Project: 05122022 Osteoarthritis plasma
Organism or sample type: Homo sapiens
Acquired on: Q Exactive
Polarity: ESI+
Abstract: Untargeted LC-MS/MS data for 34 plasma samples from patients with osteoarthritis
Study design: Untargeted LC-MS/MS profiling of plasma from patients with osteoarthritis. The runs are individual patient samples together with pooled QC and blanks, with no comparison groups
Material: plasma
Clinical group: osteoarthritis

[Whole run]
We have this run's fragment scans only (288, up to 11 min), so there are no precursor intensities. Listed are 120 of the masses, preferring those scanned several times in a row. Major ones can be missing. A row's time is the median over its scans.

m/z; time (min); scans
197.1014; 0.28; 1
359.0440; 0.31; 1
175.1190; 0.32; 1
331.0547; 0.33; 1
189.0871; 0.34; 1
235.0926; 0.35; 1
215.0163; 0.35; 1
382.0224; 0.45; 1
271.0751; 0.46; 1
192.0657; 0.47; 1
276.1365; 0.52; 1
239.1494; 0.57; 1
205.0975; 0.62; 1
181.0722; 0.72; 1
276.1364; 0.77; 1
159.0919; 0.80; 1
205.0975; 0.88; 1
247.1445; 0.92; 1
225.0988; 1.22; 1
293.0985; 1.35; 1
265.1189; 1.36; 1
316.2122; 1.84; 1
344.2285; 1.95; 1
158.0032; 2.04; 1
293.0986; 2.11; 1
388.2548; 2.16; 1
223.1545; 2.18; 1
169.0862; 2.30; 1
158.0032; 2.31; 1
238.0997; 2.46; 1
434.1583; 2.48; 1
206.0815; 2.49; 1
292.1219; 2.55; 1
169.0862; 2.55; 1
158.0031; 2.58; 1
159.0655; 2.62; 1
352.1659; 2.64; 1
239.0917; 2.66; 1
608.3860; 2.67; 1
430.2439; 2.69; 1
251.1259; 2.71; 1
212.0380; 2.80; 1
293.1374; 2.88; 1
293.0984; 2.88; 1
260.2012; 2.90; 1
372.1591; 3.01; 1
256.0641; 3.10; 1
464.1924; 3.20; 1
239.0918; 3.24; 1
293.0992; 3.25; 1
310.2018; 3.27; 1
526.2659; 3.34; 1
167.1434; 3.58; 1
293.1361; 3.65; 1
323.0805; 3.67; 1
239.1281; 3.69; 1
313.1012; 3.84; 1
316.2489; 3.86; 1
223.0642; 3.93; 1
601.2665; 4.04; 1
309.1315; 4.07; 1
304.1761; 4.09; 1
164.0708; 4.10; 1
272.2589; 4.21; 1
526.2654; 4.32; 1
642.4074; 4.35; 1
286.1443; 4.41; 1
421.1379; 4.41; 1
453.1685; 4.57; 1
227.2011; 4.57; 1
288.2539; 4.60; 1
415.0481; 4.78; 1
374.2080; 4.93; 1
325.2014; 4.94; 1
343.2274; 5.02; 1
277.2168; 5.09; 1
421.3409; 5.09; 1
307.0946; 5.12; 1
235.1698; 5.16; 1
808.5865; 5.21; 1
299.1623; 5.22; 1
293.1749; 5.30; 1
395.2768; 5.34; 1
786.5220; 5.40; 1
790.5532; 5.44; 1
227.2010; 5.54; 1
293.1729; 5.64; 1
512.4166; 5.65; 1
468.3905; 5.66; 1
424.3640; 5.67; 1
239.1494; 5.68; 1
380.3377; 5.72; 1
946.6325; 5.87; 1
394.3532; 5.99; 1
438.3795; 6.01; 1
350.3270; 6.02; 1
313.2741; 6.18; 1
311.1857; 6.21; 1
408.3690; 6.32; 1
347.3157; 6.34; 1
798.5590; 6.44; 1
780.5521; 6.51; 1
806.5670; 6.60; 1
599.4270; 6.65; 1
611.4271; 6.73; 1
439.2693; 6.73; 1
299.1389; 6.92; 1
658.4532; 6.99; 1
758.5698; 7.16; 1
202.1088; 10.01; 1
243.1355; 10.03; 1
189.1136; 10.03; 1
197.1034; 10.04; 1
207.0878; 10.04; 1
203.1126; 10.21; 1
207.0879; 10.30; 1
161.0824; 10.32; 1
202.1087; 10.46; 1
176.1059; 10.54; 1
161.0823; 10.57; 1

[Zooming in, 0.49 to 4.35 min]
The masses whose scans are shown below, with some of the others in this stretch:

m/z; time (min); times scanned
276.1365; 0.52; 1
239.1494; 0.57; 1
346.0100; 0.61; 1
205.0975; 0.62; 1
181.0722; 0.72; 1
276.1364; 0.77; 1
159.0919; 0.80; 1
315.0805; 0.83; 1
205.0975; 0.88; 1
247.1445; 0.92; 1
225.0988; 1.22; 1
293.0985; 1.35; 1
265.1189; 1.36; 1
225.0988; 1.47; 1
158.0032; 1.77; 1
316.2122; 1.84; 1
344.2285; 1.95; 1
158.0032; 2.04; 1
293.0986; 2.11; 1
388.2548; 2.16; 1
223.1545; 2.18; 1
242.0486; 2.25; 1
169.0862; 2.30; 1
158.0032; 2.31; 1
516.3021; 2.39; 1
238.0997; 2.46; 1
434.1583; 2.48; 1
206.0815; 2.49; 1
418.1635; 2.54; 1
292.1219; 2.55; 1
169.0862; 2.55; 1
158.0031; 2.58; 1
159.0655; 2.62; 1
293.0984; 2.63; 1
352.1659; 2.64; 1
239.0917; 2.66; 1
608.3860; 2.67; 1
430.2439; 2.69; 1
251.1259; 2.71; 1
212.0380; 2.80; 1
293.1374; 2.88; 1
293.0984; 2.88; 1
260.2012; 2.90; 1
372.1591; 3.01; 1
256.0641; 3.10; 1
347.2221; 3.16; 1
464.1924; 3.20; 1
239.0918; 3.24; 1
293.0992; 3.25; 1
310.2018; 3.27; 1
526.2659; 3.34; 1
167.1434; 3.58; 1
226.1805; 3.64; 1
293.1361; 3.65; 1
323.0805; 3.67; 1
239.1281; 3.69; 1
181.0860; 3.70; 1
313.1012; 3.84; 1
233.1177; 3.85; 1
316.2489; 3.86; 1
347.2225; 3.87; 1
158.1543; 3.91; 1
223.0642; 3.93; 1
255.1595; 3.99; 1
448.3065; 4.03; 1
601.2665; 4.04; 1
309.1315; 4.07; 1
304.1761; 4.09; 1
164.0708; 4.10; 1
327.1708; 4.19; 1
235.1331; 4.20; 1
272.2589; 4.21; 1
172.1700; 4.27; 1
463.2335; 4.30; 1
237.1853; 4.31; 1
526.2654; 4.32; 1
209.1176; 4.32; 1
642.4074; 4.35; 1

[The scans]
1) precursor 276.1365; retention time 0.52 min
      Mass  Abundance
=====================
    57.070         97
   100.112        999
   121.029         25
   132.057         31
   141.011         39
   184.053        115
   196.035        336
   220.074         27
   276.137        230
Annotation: Fragments with one fitting formula: 100.112 C6H14N+, 57.070 C4H9+. No confident formula. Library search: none.

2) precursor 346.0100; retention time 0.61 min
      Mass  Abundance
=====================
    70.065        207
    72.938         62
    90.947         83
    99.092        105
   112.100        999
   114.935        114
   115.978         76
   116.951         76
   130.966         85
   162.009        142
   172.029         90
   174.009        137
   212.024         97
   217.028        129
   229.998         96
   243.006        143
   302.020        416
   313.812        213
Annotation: Losses from the precursor: CO2 to 302.020. Fragments with one fitting formula: 99.092 C5H11N2+, 70.065 C4H8N+. No confident formula. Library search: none.

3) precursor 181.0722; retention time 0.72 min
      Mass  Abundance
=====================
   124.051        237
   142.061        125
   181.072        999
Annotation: Likely Theophylline, Cn1c(=O)c2[nH]cnc2n(C)c1=O (C7H8N4O2, [M+H]+). Likely class: Imidazopyrimidines.
Ranked candidates for C7H8N4O2 [M+H]+: 0.75 Theophylline, Cn1c(=O)c2[nH]cnc2n(C)c1=O; 0.09 Paraxanthine, Cn1c(O)nc2ncn(C)c2c1=O; 0.04 1,9-dimethyl-3H-purine-2,6-dione, Cn1c(=O)[nH]c2c(ncn2C)c1=O; 0.12 other
Annotated peaks: 124.051 = C5H6N3O+ (C2H3NO lost); 142.061 = C5H8N3O2+ (C2HN lost); 181.072 = precursor

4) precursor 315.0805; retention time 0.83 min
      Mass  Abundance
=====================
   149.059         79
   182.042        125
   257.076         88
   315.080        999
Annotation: Likely EDTA, O=C(O)CN(CCN(CC(=O)O)CC(=O)O)CC(=O)O (C10H16N2O8, [M+Na]+).
Ranked candidates for C10H16N2O8 [M+Na]+: 0.86 EDTA, O=C(O)CN(CCN(CC(=O)O)CC(=O)O)CC(=O)O; 0.14 other
Annotated peaks: 149.059 = C9H9O2+; 182.042 = C6H9NNaO4+ (C4H7NO4 lost); 257.076 = C10H13N2O6+; 315.080 = precursor

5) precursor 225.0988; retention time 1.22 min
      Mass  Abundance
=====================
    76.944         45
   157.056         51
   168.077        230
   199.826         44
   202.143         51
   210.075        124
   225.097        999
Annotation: Ion C9H13N4O3+, likely [M+H]+ of C9H12N4O3; structure open.
Ranked candidates for C9H12N4O3 [M+H]+: 0.46 Theacrine, Cn1c(=O)c2c(n(C)c1=O)n(C)c(=O)n2C; 0.54 other
Annotated peaks: 168.077 = C7H10N3O2+ (C2H3NO lost); 210.075 = C8H10N4O3+•; 225.097 = precursor

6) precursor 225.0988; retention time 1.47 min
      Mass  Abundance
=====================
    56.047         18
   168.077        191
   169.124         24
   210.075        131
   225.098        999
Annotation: Ion C9H13N4O3+, likely [M+H]+ of C9H12N4O3; structure open.
Ranked candidates for C9H12N4O3 [M+H]+: 0.35 Theacrine, Cn1c(=O)c2c(n(C)c1=O)n(C)c(=O)n2C; 0.09 2,6-dimethoxy-7,9-dimethylpurin-8-one, COc1nc(OC)c2c(n1)n(C)c(=O)n2C; 0.04 Methylliberine, COc1nc2c(c(=O)n1C)n(C)c(=O)n2C; 0.52 other
Annotated peaks: 168.077 = C7H10N3O2+ (C2H3NO lost); 210.075 = C8H10N4O3+•; 225.098 = precursor

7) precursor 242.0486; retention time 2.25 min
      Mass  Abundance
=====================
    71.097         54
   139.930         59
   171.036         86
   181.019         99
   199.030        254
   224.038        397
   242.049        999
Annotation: Ion C10H12NO4S+, likely [M+H]+ of C10H11NO4S; structure open.
Annotated peaks: 171.036 = C7H9NO2S+•; 181.019 = C8H7NO2S+•; 199.030 = C8H9NO3S+•; 224.038 = C10H10NO3S+ (H2O lost); 242.049 = precursor

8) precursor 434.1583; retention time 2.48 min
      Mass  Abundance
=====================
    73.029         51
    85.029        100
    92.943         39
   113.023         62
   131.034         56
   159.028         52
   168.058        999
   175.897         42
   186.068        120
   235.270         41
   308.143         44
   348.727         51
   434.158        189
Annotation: Best ion formula, uncertain: C19H29ClNO8+.
Annotated peaks: 73.029 = C3H5O2+; 85.029 = C4H5O2+; 113.023 = C5H5O3+; 131.034 = C5H7O4+; 159.028 = C6H7O5+; 168.058 = C9H11ClN+; 186.068 = C9H13ClNO+; 434.158 = precursor

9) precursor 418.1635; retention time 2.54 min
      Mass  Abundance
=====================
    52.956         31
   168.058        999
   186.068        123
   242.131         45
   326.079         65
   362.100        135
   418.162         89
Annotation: [M+H]+ of C19H28ClNO7; probably CC(NC(C)(C)C)C(OC1OC(C(=O)O)C(O)C(O)C1O)c1cccc(Cl)c1 or a near isomer. Likely class: Organooxygen compounds.
Annotated peaks: 168.058 = C9H11ClN+; 186.068 = C9H13ClNO+; 242.131 = C13H21ClNO+ (C6H8O6 lost); 362.100 = C15H21ClNO7+ (C4H8 lost); 418.162 = precursor

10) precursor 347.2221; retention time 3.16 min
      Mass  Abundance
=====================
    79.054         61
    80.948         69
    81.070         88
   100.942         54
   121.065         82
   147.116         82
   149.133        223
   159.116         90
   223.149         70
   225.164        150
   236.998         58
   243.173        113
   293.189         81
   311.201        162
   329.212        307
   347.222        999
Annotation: The ion is C21H31O4+.
Annotated peaks: 79.054 = C6H7+; 81.070 = C6H9+; 121.065 = C8H9O+; 147.116 = C11H15+; 149.133 = C11H17+ (C10H14O4 lost); 159.116 = C12H15+ (C9H16O4 lost); 225.164 = C17H21+ (C4H10O4 lost); 311.201 = C21H27O2+ (2 H2O lost); 329.212 = C21H29O3+ (H2O lost); 347.222 = precursor

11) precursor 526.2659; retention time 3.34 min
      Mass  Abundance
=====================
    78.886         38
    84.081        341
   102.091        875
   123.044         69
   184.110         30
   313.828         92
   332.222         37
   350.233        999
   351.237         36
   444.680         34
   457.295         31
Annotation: Losses from the precursor: C6H8O6 to 350.233. Tentative formulas, best first: C26H40NO10+, score 0.78; C27H44NO5S2+, score 0.10. Under C26H40NO10+: fragments: 350.233 C20H32NO4+, 123.044 C7H7O2+. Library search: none.

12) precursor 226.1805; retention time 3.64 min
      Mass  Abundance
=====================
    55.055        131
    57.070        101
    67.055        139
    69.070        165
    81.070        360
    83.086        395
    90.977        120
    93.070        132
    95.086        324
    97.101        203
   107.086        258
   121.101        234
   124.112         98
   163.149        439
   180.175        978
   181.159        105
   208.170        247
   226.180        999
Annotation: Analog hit: FA 13:1;O2 | [M+H-H2O]+ | delta -0.9840 | +HN -O. That gives C13H24NO2+. Probably O replaced by NH (such as acid to amide); the site is not known. Treat the relationship as a lead only.
Annotated peaks: 55.055 = C4H7+ (C9H17NO2 lost); 57.070 = C4H9+ (C9H15NO2 lost); 67.055 = C5H7+ (C8H17NO2 lost); 69.070 = C5H9+ (C8H15NO2 lost); 81.070 = C6H9+ (C7H15NO2 lost); 83.086 = C6H11+ (C7H13NO2 lost); 93.070 = C7H9+ (C6H15NO2 lost); 95.086 = C7H11+ (C6H13NO2 lost); 97.101 = C7H13+ (C6H11NO2 lost); 107.086 = C8H11+ (C5H13NO2 lost); 121.101 = C9H13+ (C4H11NO2 lost); 124.112 = C8H14N+ (C5H10O2 lost); 163.149 = C12H19+ (CH5NO2 lost); 180.175 = C12H22N+ (CH2O2 lost); 181.159 = C12H21O+ (CH3NO lost); 226.180 = precursor

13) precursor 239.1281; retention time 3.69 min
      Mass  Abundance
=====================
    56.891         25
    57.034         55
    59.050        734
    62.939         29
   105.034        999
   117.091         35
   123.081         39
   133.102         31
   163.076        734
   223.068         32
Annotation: Ion C13H19O4+, likely [M+H]+ of C13H18O4; structure open.
Ranked candidates for C13H18O4 [M+H]+: 0.14 2-[2-(2-methoxyethoxy)ethoxy]-1-phenylethanone, COCCOCCOCC(=O)c1ccccc1; 0.09 1-(2-hydroxypropoxy)propan-2-yl benzoate, CC(O)COCC(C)OC(=O)c1ccccc1; 0.77 other
Annotated peaks: 57.034 = C3H5O+ (C10H14O3 lost); 59.050 = C3H7O+ (C10H12O3 lost); 105.034 = C7H5O+ (C6H14O3 lost); 163.076 = C10H11O2+ (C3H8O2 lost)

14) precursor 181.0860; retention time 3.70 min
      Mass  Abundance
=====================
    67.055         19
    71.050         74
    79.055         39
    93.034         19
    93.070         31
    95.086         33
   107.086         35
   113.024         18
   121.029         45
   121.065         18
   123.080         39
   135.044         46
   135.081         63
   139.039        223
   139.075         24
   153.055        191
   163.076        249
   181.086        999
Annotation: Ion C10H13O3+, likely [M+H]+ of C10H12O3; structure open.
Ranked candidates for C10H12O3 [M+H]+: 0.07 1-(2,4-Dihydroxyphenyl)-1-butanone, CCCC(=O)c1ccc(O)cc1O; 0.05 4-hydroxy-6-[(E)-pent-1-enyl]pyran-2-one, CCCC=Cc1cc(O)cc(=O)o1; 0.88 other
Annotated peaks: 67.055 = C5H7+ (C5H6O3 lost); 71.050 = C4H7O+ (C6H6O2 lost); 79.055 = C6H7+ (C4H6O3 lost); 93.034 = C6H5O+ (C4H8O2 lost); 93.070 = C7H9+ (C3H4O3 lost); 95.086 = C7H11+ (C3H2O3 lost); 107.086 = C8H11+ (C2H2O3 lost); 113.024 = C5H5O3+ (C5H8 lost); 121.029 = C7H5O2+ (C3H8O lost); 121.065 = C8H9O+ (C2H4O2 lost); 123.080 = C8H11O+ (C2H2O2 lost); 135.044 = C8H7O2+ (C2H6O lost); 135.081 = C9H11O+ (CH2O2 lost); 139.039 = C7H7O3+ (C3H6 lost); 139.075 = C8H11O2+ (C2H2O lost); 153.055 = C8H9O3+ (C2H4 lost); 163.076 = C10H11O2+ (H2O lost); 181.086 = precursor

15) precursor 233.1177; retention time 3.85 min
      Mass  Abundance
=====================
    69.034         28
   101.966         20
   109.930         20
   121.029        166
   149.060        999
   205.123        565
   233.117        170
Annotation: The ion is C14H17O3+. Likely class: Organooxygen compounds.
Annotated peaks: 121.029 = C7H5O2+ (C7H12O lost); 149.060 = C9H9O2+ (C5H8O lost); 205.123 = C13H17O2+ (CO lost); 233.117 = precursor

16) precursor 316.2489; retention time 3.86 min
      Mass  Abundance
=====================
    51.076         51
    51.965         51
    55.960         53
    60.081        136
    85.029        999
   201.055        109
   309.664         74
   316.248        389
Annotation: The ion is C17H34NO4+.
Annotated peaks: 60.081 = C3H10N+; 85.029 = C4H5O2+; 316.248 = precursor

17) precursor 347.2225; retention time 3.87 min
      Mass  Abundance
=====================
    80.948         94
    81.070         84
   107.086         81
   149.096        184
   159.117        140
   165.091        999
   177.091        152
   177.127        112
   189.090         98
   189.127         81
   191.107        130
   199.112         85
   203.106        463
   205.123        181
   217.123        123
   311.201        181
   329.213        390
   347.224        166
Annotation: The ion is C21H31O4+.
Annotated peaks: 81.070 = C6H9+; 107.086 = C8H11+; 149.096 = C10H13O+ (C11H18O3 lost); 159.117 = C12H15+ (C9H16O4 lost); 165.091 = C10H13O2+ (C11H18O2 lost); 177.091 = C11H13O2+ (C10H18O2 lost); 177.127 = C12H17O+ (C9H14O3 lost); 189.127 = C13H17O+ (C8H14O3 lost); 191.107 = C12H15O2+ (C9H16O2 lost); 199.112 = C14H15O+ (C7H16O3 lost); 203.106 = C13H15O2+ (C8H16O2 lost); 205.123 = C13H17O2+ (C8H14O2 lost); 217.123 = C14H17O2+ (C7H14O2 lost); 311.201 = C21H27O2+ (2 H2O lost); 329.213 = C21H29O3+ (H2O lost); 347.224 = precursor

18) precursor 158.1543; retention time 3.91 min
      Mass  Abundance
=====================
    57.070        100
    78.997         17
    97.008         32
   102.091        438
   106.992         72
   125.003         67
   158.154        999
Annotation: Ion C9H20NO+, likely [M+H]+ of C9H19NO; structure open.
Annotated peaks: 57.070 = C4H9+ (C5H11NO lost); 102.091 = C5H12NO+ (C4H8 lost); 158.154 = precursor

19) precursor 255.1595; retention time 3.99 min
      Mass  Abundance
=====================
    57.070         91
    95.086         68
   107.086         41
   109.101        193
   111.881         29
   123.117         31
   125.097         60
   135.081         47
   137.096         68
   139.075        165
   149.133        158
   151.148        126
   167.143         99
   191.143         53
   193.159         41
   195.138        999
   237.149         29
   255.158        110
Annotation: The ion is C14H23O4+.
Annotated peaks: 57.070 = C4H9+ (C10H14O4 lost); 95.086 = C7H11+ (C7H12O4 lost); 107.086 = C8H11+ (C6H12O4 lost); 109.101 = C8H13+ (C6H10O4 lost); 125.097 = C8H13O+ (C6H10O3 lost); 135.081 = C9H11O+ (C5H12O3 lost); 137.096 = C9H13O+ (C5H10O3 lost); 139.075 = C8H11O2+ (C6H12O2 lost); 149.133 = C11H17+ (C3H6O4 lost); 151.148 = C11H19+ (C3H4O4 lost); 167.143 = C11H19O+ (C3H4O3 lost); 191.143 = C13H19O+ (CH2O2 + H2O lost); 193.159 = C13H21O+ (CH2O3 lost); 195.138 = C12H19O2+ (C2H4O2 lost); 255.158 = precursor

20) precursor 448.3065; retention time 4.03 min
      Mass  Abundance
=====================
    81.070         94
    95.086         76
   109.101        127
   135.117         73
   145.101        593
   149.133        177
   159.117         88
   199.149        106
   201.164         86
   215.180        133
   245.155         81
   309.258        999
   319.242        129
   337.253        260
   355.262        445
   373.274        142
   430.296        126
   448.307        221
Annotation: Ion C26H42NO5+, likely [M+H]+ of C26H41NO5; structure open. Likely class: Steroids and steroid derivatives.
Ranked candidates for C26H41NO5 [M+H]+: 0.12 CC(CCC(=O)NCC(=O)O)C1CCC2C3CCC4CC(O)CCC4(C)C3CC(=O)C12C (in silico); 0.88 other
Annotated peaks: 81.070 = C6H9+; 95.086 = C7H11+; 109.101 = C8H13+; 135.117 = C10H15+; 145.101 = C11H13+; 149.133 = C11H17+; 159.117 = C12H15+; 199.149 = C15H19+; 201.164 = C15H21+; 215.180 = C16H23+; 245.155 = C16H21O2+; 309.258 = C23H33+ (C3H9NO5 lost); 319.242 = C24H31+; 337.253 = C24H33O+; 373.274 = C24H37O3+ (C2H5NO2 lost); 430.296 = C26H40NO4+ (H2O lost); 448.307 = precursor

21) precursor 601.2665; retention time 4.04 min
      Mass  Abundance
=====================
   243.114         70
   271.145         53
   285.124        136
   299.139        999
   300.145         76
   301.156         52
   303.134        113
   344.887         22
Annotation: The ion is C33H37N4O7+. Likely class: Tetrapyrroles and derivatives.
Annotated peaks: 243.114 = C14H15N2O2+; 271.145 = C16H19N2O2+; 285.124 = C16H17N2O3+; 299.139 = C17H19N2O3+; 301.156 = C17H21N2O3+; 303.134 = C16H19N2O4+

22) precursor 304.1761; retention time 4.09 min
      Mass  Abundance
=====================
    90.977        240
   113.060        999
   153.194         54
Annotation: The ion is C14H26NO6+. Likely class: Carboxylic acids and derivatives.
Annotated peaks: 113.060 = C6H9O2+ (C8H17NO4 lost)

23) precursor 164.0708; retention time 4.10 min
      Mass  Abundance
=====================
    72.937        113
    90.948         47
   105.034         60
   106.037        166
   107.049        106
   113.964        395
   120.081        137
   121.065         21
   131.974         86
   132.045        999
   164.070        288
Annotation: The ion is C9H10NO2+.
Annotated peaks: 105.034 = C7H5O+ (C2H5NO lost); 107.049 = C7H7O+ (C2H3NO lost); 120.081 = C8H10N+ (CO2 lost); 132.045 = C8H6NO+ (CH4O lost); 164.070 = precursor

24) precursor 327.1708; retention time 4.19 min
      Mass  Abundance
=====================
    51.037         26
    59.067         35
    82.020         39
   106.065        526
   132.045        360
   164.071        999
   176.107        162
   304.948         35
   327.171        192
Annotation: Ion C19H23N2O3+, likely [M+H]+ of C19H22N2O3; structure open.
Ranked candidates for C19H22N2O3 [M+H]+: 0.44 COC(=O)Nc1ccc(Cc2ccc(NC(=O)C(C)C)cc2)cc1; 0.56 other
Annotated peaks: 106.065 = C7H8N+; 132.045 = C8H6NO+ (C11H17NO2 lost); 164.071 = C9H10NO2+ (C10H13NO lost); 176.107 = C11H14NO+ (C8H9NO2 lost); 327.171 = precursor

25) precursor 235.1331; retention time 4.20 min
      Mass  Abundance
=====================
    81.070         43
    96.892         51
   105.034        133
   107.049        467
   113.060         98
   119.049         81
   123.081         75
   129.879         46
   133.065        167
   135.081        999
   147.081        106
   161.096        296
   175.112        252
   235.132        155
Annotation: The ion is C14H19O3+.
Annotated peaks: 81.070 = C6H9+ (C8H10O3 lost); 105.034 = C7H5O+ (C7H14O2 lost); 107.049 = C7H7O+ (C7H12O2 lost); 113.060 = C6H9O2+ (C8H10O lost); 119.049 = C8H7O+ (C6H12O2 lost); 123.081 = C8H11O+ (C6H8O2 lost); 133.065 = C9H9O+ (C5H10O2 lost); 135.081 = C9H11O+ (C5H8O2 lost); 147.081 = C10H11O+ (C4H8O2 lost); 161.096 = C11H13O+ (C3H6O2 lost); 175.112 = C12H15O+ (C2H4O2 lost); 235.132 = precursor

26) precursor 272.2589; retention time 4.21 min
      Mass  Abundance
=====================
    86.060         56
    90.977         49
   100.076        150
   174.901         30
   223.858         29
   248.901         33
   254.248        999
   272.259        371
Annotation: Ion C16H34NO2+, likely [M+H]+ of C16H33NO2; structure open.
Ranked candidates for C16H33NO2 [M+H]+: 0.11 CCCCCCCCCCCCN1CCOC(O)C1 (in silico); 0.89 other
Annotated peaks: 86.060 = C4H8NO+ (C12H26O lost); 100.076 = C5H10NO+ (C11H24O lost); 254.248 = C16H32NO+ (H2O lost); 272.259 = precursor

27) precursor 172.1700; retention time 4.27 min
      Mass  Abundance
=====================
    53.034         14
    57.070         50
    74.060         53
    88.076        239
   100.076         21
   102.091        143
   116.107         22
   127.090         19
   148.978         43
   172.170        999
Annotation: Ion C10H22NO+, likely [M+H]+ of C10H21NO; structure open.
Ranked candidates for C10H21NO [M+H]+: 0.49 Decanamide, CCCCCCCCCC(N)=O; 0.51 other
Annotated peaks: 57.070 = C4H9+ (C6H13NO lost); 74.060 = C3H8NO+ (C7H14 lost); 88.076 = C4H10NO+ (C6H12 lost); 100.076 = C5H10NO+ (C5H12 lost); 102.091 = C5H12NO+ (C5H10 lost); 116.107 = C6H14NO+ (C4H8 lost); 172.170 = precursor

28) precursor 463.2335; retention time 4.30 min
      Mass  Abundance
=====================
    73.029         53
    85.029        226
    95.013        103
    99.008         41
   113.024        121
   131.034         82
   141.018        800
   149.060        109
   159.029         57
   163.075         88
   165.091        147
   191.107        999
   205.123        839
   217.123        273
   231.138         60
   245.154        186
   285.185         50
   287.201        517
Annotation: The ion is C25H35O8+.
Annotated peaks: 73.029 = C3H5O2+; 85.029 = C4H5O2+; 95.013 = C5H3O2+; 99.008 = C4H3O3+; 113.024 = C5H5O3+; 131.034 = C5H7O4+; 141.018 = C6H5O4+; 149.060 = C9H9O2+; 159.029 = C6H7O5+; 163.075 = C10H11O2+; 165.091 = C10H13O2+; 191.107 = C12H15O2+; 205.123 = C13H17O2+; 217.123 = C14H17O2+; 231.138 = C15H19O2+; 245.154 = C16H21O2+; 285.185 = C19H25O2+ (C6H10O6 lost); 287.201 = C19H27O2+ (C6H8O6 lost)

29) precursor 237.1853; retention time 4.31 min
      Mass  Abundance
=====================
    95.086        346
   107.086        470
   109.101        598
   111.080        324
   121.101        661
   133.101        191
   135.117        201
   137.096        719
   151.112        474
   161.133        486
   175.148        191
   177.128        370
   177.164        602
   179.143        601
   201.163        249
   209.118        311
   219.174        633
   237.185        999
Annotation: The ion is C15H25O2+.
Annotated peaks: 95.086 = C7H11+ (C8H14O2 lost); 107.086 = C8H11+ (C7H14O2 lost); 109.101 = C8H13+ (C7H12O2 lost); 111.080 = C7H11O+ (C8H14O lost); 121.101 = C9H13+ (C6H12O2 lost); 133.101 = C10H13+ (C5H12O2 lost); 135.117 = C10H15+ (C5H10O2 lost); 137.096 = C9H13O+ (C6H12O lost); 151.112 = C10H15O+ (C5H10O lost); 161.133 = C12H17+ (C3H8O2 lost); 175.148 = C13H19+ (C2H6O2 lost); 177.128 = C12H17O+ (C3H8O lost); 177.164 = C13H21+ (C2H4O2 lost); 179.143 = C12H19O+ (C3H6O lost); 201.163 = C15H21+ (2 H2O lost); 219.174 = C15H23O+ (H2O lost); 237.185 = precursor

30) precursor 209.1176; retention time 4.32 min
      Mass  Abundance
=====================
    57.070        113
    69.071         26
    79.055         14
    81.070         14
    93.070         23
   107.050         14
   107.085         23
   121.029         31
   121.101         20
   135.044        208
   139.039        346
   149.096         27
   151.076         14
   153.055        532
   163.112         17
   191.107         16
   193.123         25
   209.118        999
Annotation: The ion is C12H17O3+.
Annotated peaks: 57.070 = C4H9+ (C8H8O3 lost); 69.071 = C5H9+ (C7H8O3 lost); 93.070 = C7H9+ (C5H8O3 lost); 107.085 = C8H11+ (C4H6O3 lost); 121.029 = C7H5O2+ (C5H12O lost); 135.044 = C8H7O2+ (C4H10O lost); 139.039 = C7H7O3+ (C5H10 lost); 149.096 = C10H13O+ (C2H4O2 lost); 153.055 = C8H9O3+ (C4H8 lost); 209.118 = precursor

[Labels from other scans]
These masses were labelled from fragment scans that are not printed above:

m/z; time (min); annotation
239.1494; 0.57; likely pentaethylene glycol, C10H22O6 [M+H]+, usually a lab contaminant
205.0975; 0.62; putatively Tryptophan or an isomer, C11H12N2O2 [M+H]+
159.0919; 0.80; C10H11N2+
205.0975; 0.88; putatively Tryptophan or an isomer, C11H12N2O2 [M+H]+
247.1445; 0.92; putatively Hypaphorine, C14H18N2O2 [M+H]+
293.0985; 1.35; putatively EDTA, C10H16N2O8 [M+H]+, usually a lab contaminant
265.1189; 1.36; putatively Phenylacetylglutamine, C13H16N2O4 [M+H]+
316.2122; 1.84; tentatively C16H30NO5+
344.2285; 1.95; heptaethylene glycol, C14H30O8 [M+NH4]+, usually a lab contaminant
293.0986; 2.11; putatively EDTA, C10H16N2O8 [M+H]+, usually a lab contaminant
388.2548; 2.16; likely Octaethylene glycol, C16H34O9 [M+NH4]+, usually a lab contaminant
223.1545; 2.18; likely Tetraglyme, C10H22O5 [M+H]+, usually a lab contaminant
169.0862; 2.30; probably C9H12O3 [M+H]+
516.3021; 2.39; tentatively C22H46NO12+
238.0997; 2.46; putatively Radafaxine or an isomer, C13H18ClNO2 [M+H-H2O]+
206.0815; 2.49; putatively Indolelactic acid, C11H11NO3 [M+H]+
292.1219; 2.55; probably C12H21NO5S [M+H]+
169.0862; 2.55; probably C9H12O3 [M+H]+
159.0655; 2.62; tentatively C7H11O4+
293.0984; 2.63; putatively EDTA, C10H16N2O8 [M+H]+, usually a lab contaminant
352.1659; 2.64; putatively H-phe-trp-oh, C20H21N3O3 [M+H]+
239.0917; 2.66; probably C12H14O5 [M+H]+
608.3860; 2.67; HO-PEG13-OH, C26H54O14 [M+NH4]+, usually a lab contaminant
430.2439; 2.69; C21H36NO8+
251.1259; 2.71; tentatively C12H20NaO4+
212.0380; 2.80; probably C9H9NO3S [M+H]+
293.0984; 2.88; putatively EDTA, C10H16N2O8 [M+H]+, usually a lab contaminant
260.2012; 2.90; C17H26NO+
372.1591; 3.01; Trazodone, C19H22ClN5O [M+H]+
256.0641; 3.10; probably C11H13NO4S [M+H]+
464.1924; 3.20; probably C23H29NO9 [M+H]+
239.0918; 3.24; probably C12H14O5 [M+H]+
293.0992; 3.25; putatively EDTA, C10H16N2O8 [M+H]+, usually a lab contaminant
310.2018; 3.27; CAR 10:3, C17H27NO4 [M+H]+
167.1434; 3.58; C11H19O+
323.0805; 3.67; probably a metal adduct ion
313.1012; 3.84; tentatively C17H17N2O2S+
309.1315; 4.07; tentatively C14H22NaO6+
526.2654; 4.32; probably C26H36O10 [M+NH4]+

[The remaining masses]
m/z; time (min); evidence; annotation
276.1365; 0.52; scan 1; unassigned
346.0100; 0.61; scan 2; unassigned
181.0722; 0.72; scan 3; likely Theophylline, C7H8N4O2 [M+H]+
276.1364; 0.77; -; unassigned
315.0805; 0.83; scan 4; likely EDTA, C10H16N2O8 [M+Na]+, usually a lab contaminant
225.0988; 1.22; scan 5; probably C9H12N4O3 [M+H]+
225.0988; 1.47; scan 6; probably C9H12N4O3 [M+H]+
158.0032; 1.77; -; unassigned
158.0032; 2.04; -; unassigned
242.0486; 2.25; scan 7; probably C10H11NO4S [M+H]+
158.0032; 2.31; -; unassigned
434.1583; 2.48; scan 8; tentatively C19H29ClNO8+
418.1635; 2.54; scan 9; likely CC(NC(C)(C)C)C(OC1OC(C(=O)O)C(O)C(O)C1O)c1cccc(Cl)c1 or an isomer, C19H28ClNO7 [M+H]+
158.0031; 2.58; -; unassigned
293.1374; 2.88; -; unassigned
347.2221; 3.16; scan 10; C21H31O4+
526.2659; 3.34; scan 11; unassigned
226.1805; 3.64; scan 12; C13H24NO2+
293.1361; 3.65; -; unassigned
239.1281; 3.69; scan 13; probably C13H18O4 [M+H]+
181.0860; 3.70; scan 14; probably C10H12O3 [M+H]+
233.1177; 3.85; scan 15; C14H17O3+
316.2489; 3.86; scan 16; C17H34NO4+
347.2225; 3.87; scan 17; C21H31O4+
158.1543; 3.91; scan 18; probably C9H19NO [M+H]+
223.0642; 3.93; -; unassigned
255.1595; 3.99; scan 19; C14H23O4+
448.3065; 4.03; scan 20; probably C26H41NO5 [M+H]+
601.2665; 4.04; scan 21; C33H37N4O7+
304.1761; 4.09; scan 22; C14H26NO6+
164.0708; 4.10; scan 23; C9H10NO2+
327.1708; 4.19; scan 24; probably C19H22N2O3 [M+H]+
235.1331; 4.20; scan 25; C14H19O3+
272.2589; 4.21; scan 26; probably C16H33NO2 [M+H]+
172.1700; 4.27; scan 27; probably C10H21NO [M+H]+
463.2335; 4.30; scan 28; C25H35O8+
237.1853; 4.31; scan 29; C15H25O2+
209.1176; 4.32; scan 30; C12H17O3+
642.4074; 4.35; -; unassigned